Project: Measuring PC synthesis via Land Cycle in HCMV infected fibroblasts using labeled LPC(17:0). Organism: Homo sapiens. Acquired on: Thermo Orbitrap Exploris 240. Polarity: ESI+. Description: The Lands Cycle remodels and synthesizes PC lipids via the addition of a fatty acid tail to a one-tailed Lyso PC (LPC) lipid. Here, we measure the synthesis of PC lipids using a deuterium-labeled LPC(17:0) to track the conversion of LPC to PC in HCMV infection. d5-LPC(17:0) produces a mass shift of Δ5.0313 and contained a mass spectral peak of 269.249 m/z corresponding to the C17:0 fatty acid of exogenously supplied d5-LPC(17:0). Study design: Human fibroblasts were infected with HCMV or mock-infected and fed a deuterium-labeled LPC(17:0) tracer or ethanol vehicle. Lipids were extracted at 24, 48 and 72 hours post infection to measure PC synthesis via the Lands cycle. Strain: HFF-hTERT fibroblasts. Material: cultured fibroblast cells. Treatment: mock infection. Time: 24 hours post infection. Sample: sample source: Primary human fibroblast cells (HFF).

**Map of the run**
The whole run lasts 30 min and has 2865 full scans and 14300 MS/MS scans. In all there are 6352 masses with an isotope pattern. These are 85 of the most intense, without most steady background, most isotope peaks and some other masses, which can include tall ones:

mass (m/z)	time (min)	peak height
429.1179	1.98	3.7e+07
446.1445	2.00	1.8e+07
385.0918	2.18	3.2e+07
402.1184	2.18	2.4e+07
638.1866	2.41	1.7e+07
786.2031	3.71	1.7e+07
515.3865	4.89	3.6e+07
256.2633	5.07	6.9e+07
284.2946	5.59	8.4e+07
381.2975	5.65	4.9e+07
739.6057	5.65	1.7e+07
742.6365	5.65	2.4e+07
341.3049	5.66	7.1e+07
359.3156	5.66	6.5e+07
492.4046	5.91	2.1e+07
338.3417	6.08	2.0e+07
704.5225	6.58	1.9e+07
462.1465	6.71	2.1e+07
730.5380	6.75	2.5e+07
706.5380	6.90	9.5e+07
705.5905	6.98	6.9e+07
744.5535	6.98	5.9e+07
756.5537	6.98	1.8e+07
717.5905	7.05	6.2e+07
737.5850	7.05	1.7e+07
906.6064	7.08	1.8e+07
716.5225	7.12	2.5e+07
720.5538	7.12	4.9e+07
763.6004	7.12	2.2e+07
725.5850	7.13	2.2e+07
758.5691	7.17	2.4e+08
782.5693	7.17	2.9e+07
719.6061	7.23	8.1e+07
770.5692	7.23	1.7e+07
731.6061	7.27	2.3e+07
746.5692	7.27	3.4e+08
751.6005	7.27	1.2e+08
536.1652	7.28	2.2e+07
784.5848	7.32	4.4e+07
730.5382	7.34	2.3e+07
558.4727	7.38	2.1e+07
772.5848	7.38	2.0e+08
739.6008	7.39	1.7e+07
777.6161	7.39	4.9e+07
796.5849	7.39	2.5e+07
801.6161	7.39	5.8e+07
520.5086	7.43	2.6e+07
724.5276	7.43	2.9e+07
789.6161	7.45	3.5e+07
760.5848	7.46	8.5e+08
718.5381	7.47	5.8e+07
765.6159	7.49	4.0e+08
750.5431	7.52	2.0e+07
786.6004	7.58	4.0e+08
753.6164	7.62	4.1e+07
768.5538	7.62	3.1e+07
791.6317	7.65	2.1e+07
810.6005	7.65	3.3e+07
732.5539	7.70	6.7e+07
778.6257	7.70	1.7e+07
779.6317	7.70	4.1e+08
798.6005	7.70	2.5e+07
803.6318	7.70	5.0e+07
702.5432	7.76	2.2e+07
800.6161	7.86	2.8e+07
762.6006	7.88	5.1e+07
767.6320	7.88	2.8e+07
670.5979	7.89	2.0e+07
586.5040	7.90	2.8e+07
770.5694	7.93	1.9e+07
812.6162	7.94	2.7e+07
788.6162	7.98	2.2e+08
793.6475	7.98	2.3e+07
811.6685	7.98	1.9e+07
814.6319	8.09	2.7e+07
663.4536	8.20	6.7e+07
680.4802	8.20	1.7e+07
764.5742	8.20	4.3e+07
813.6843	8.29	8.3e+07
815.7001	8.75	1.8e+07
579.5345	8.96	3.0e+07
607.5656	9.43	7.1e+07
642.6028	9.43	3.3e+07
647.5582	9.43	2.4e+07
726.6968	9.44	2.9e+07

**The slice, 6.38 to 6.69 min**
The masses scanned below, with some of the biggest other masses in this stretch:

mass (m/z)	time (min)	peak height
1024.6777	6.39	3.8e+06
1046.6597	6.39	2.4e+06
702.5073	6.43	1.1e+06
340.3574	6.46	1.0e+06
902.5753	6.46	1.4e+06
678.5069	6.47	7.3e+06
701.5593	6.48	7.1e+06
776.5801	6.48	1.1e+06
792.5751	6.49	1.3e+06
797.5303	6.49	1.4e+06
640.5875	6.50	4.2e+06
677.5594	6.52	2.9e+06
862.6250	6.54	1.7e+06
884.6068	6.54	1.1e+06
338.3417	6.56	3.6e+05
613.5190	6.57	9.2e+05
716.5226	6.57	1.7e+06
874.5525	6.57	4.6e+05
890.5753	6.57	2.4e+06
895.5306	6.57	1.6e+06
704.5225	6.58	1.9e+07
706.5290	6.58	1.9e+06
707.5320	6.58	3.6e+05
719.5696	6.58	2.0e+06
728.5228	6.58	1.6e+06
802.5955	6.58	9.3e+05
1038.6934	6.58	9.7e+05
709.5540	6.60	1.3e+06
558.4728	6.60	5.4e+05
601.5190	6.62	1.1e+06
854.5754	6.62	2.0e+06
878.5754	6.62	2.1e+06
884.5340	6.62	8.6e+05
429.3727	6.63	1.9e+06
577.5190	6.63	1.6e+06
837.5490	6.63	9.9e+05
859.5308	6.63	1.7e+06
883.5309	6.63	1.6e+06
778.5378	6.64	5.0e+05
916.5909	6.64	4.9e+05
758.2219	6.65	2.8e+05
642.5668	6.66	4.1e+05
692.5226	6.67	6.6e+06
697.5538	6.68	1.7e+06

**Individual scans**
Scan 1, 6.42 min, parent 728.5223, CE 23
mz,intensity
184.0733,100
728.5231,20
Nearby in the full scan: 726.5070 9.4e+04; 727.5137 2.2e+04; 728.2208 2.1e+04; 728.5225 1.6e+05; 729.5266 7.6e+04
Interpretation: Level 3: PC 32:3 | C40H74NO8P | [M+H]+.
Fragment ions:
  m/z 728.5231 precursor
  m/z 184.0733 C5H15NO4P+

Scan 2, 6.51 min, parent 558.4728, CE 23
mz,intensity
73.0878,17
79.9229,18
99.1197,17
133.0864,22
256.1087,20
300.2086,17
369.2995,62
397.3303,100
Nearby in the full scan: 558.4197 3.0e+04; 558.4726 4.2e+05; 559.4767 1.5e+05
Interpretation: Best ion formula, uncertain: C32H64NO6+.
Fragment ions:
  m/z 397.3303 C24H45O4+
  m/z 369.2995 C22H41O4+
  m/z 300.2086 C20H28O2+•

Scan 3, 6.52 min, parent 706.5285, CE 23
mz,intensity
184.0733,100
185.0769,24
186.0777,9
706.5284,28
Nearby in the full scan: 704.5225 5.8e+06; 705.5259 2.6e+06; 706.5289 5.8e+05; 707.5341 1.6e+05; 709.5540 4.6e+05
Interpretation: Probably PC 30:1, C38H74NO8P, as [M+H]+. The selected precursor is its M+2 isotope peak. Confidence 0.79.

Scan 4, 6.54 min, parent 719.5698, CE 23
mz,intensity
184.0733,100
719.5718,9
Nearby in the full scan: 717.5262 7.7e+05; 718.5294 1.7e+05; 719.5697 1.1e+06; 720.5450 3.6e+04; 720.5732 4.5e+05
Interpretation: Likely formula C39H79N2O7P ([M+H]+, ion C39H80N2O7P+). Confidence 0.81.
Fragment ions:
  m/z 719.5718 precursor
  m/z 184.0733 C5H15NO4P+

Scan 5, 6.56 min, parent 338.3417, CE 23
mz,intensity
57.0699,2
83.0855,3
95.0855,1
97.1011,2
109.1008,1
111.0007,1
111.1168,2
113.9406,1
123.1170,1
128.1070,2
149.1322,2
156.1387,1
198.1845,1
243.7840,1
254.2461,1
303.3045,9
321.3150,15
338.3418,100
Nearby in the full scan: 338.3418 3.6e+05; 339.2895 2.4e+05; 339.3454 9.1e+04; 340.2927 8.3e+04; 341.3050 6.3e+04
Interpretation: Tentatively the lipid FA 22:1 amide (C22H43NO, [M+H]+). Confidence 0.68.
Fragment ions:
  m/z 338.3418 precursor
  m/z 321.3150 C22H41O+ (NH3 lost)
  m/z 303.3045 C22H39+ (H2O + NH3 lost)
  m/z 198.1845 C12H24NO+
  m/z 156.1387 C9H18NO+
  m/z 149.1322 C11H17+
  m/z 128.1070 C7H14NO+
  m/z 123.1170 C9H15+
  m/z 111.1168 C8H15+
  m/z 109.1008 C8H13+
  m/z 97.1011 C7H13+
  m/z 95.0855 C7H11+
  m/z 83.0855 C6H11+
  m/z 57.0699 C4H9+

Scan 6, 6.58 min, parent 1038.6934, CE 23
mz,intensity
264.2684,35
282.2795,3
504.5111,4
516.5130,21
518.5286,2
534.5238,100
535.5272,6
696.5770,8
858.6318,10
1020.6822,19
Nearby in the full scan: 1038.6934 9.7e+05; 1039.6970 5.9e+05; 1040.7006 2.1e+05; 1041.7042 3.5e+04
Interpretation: The ion is C53H100NO18+. Some main peaks are unassigned, so the spectrum may be mixed.

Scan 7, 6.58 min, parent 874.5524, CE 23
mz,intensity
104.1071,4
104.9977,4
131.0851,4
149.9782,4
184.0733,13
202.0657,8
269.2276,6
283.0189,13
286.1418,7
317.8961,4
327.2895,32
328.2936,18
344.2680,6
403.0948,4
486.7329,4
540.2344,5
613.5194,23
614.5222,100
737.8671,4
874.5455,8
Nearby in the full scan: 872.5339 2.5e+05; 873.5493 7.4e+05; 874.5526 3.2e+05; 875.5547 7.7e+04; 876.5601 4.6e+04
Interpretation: The ion is C46H82O13P+. The selected precursor is its M+1 isotope peak.

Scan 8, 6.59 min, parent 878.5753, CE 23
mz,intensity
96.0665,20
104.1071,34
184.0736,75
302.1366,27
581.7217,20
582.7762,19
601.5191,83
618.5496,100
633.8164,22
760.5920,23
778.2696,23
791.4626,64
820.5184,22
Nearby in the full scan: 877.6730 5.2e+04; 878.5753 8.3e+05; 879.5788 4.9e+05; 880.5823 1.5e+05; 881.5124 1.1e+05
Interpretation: Best ion formula, uncertain: C45H85NO13P+. This ion alone may not settle the call. Confidence 0.88.
Fragment ions:
  m/z 760.5920 C42H82NO10+
  m/z 601.5191 C39H69O4+
  m/z 302.1366 C10H25NO7P+
  m/z 184.0736 C5H15NO4P+

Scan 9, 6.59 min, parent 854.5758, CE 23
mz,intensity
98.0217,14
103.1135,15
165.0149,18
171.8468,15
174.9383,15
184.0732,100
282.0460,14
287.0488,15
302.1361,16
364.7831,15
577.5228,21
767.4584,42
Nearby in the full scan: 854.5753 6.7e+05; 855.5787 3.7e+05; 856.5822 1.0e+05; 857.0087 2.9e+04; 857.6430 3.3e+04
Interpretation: Best ion formula, uncertain: C43H85NO13P+. Confidence 0.51.
Fragment ions:
  m/z 577.5228 C40H67NO+•
  m/z 302.1361 C10H25NO7P+
  m/z 184.0732 C5H15NO4P+

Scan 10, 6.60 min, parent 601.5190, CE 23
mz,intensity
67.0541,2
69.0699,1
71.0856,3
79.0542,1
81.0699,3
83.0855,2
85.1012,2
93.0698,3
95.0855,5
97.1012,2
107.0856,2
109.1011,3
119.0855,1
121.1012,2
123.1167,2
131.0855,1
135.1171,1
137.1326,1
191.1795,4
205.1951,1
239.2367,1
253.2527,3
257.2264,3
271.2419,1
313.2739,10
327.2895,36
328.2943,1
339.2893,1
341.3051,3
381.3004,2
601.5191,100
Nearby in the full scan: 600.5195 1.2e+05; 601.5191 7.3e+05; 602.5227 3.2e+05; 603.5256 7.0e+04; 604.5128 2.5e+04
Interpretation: Appears at about the same time as scan 8, whose fragments include this mass, so it may be a piece broken off in the ion source. From this scan alone: Best ion formula, uncertain: C39H69O4+. Confidence 0.75.
Fragment ions:
  m/z 601.5191 precursor
  m/z 381.3004 C23H41O4+
  m/z 341.3051 C21H41O3+
  m/z 327.2895 C20H39O3+
  m/z 313.2739 C19H37O3+
  m/z 257.2264 C19H29+
  m/z 253.2527 C17H33O+
  m/z 191.1795 C14H23+
  m/z 135.1171 C10H15+
  m/z 123.1167 C9H15+
  m/z 121.1012 C9H13+
  m/z 109.1011 C8H13+
  m/z 107.0856 C8H11+
  m/z 97.1012 C7H13+
  m/z 95.0855 C7H11+
  m/z 93.0698 C7H9+
  m/z 85.1012 C6H13+
  m/z 83.0855 C6H11+
  m/z 81.0699 C6H9+
  m/z 71.0856 C5H11+
  m/z 67.0541 C5H7+

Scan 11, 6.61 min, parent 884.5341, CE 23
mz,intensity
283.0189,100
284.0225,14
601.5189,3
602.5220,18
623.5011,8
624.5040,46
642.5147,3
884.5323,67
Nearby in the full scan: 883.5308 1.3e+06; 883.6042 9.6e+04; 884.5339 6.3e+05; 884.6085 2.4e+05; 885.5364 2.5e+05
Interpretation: Probably PI 36:3, C45H81O13P, as [M+Na]+. The selected precursor is its M+1 isotope peak. Confidence 0.87.

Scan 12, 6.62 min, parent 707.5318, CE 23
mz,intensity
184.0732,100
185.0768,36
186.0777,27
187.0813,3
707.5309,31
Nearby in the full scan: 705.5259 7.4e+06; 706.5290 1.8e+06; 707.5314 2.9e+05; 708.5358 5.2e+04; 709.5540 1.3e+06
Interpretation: Best ion formula, uncertain: C37H76N2O8P+. This ion alone may not settle the call. Confidence 0.82.
Fragment ions:
  m/z 707.5309 precursor
  m/z 184.0732 C5H15NO4P+

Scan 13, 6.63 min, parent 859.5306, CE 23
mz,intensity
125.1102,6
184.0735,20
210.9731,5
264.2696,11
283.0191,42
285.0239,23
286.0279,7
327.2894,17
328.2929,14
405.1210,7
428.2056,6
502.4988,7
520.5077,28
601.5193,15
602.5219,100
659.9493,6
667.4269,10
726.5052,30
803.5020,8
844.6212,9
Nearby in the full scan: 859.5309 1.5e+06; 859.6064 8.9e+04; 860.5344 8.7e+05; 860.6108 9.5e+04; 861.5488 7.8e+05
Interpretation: Appears at about the same time as scan 9, and the two masses fit one molecule, C43H81O13P, as [M+NH4]+ there and [M+Na]+ here. That would make the ion C43H81NaO13P+.

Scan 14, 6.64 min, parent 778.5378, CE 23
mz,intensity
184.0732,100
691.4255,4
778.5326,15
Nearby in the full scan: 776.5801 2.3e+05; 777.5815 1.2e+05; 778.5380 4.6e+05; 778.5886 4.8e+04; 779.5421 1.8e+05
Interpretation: Likely formula C44H76NO8P ([M+H]+, ion C44H77NO8P+). Confidence 0.92.
Fragment ions:
  m/z 778.5326 precursor
  m/z 184.0732 C5H15NO4P+

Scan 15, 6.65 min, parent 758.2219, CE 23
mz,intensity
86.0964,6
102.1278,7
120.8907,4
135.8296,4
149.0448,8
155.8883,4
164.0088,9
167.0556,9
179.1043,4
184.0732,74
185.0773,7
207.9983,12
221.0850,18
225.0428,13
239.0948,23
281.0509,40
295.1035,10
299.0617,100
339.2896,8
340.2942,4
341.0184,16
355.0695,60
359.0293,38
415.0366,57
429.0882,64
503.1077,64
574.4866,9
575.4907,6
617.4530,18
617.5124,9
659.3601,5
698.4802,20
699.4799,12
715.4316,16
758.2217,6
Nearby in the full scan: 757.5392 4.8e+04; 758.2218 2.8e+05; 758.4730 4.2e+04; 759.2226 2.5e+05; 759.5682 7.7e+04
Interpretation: No confident match or formula.

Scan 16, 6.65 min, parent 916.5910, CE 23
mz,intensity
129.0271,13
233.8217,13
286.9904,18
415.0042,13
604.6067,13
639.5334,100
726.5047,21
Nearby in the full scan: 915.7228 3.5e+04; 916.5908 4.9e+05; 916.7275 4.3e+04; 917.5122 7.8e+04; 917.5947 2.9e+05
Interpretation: Best ion formula, uncertain: C48H87NO13P+. This ion alone may not settle the call. Confidence 0.79.
Fragment ions:
  m/z 726.5047 C40H73NO8P+
  m/z 286.9904 C9H5NO10+•

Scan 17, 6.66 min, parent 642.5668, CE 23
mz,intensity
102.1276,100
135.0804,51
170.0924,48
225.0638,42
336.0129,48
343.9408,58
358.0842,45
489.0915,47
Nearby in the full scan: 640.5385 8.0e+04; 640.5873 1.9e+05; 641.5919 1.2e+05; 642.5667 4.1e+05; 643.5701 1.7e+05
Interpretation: Best ion formula, uncertain: C38H76NO6+. This scan alone may not settle the call.

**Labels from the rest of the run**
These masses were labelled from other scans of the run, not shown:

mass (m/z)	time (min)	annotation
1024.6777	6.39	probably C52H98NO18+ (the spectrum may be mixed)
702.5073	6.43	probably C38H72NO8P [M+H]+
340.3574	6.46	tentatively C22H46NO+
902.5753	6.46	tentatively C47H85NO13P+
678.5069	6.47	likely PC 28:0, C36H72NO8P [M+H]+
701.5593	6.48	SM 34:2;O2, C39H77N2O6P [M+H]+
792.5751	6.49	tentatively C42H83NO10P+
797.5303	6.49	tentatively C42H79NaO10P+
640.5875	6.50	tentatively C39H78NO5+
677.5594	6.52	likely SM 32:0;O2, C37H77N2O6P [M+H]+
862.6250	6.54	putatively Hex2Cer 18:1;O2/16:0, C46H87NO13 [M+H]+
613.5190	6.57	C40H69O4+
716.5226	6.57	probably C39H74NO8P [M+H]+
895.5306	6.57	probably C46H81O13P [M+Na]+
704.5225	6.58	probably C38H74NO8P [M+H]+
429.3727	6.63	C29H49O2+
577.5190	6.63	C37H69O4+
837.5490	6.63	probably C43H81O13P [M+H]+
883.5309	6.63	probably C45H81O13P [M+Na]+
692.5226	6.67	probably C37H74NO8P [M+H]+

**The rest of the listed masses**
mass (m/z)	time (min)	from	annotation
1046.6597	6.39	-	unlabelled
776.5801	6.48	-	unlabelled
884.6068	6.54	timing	probably [M+Na]+ of the molecule that gives 862.6250 (putatively Hex2Cer 18:1;O2/16:0)
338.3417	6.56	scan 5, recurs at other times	tentatively FA 22:1 amide, C22H43NO [M+H]+, usually a lab contaminant (perhaps background, or a peak's tail)
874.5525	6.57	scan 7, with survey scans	probably an isotope peak of 873.5488
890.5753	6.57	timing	probably [M+NH4]+ of the molecule that gives 895.5306 (C46H81O13P)
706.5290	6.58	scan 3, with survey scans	probably an isotope peak of 704.5225
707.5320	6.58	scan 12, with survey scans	probably an isotope peak of 704.5225, and not the ion that its scan alone suggests
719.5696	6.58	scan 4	probably C39H79N2O7P [M+H]+
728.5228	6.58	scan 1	PC 32:3, C40H74NO8P [M+H]+
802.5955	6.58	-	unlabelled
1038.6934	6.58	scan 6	probably C53H100NO18+ (the spectrum may be mixed)
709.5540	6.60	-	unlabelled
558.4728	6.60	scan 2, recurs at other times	tentatively C32H64NO6+ (perhaps background, or a peak's tail)
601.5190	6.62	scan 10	tentatively C39H69O4+
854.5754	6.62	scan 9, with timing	probably [M+NH4]+ of the molecule that gives 837.5490 (C43H81O13P)
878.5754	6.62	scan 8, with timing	probably [M+NH4]+ of the molecule that gives 883.5309 (C45H81O13P)
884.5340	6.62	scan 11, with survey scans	probably an isotope peak of 883.5309
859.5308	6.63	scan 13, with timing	probably [M+Na]+ of the molecule that gives 837.5490 (C43H81O13P)
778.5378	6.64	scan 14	probably C44H76NO8P [M+H]+
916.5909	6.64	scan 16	tentatively C48H87NO13P+
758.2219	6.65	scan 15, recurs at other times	unlabelled (perhaps background, or a peak's tail)
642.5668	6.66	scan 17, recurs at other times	tentatively C38H76NO6+ (perhaps background, or a peak's tail)
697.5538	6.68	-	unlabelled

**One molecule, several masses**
- At 6.54 min, 2 masses probably come from one molecule, putatively Hex2Cer 18:1;O2/16:0 (C46H87NO13): 862.6250 [M+H]+ and 884.6068 [M+Na]+.
- At 6.57 min, 2 masses probably come from one molecule, C46H81O13P: 895.5306 [M+Na]+ and 890.5753 [M+NH4]+.
- At 6.63 min, 2 masses probably come from one molecule, C45H81O13P: 883.5309 [M+Na]+ and 878.5754 [M+NH4]+.
- At 6.63 min, 3 masses probably come from one molecule, C43H81O13P: 837.5490 [M+H]+, 859.5308 [M+Na]+ and 854.5754 [M+NH4]+.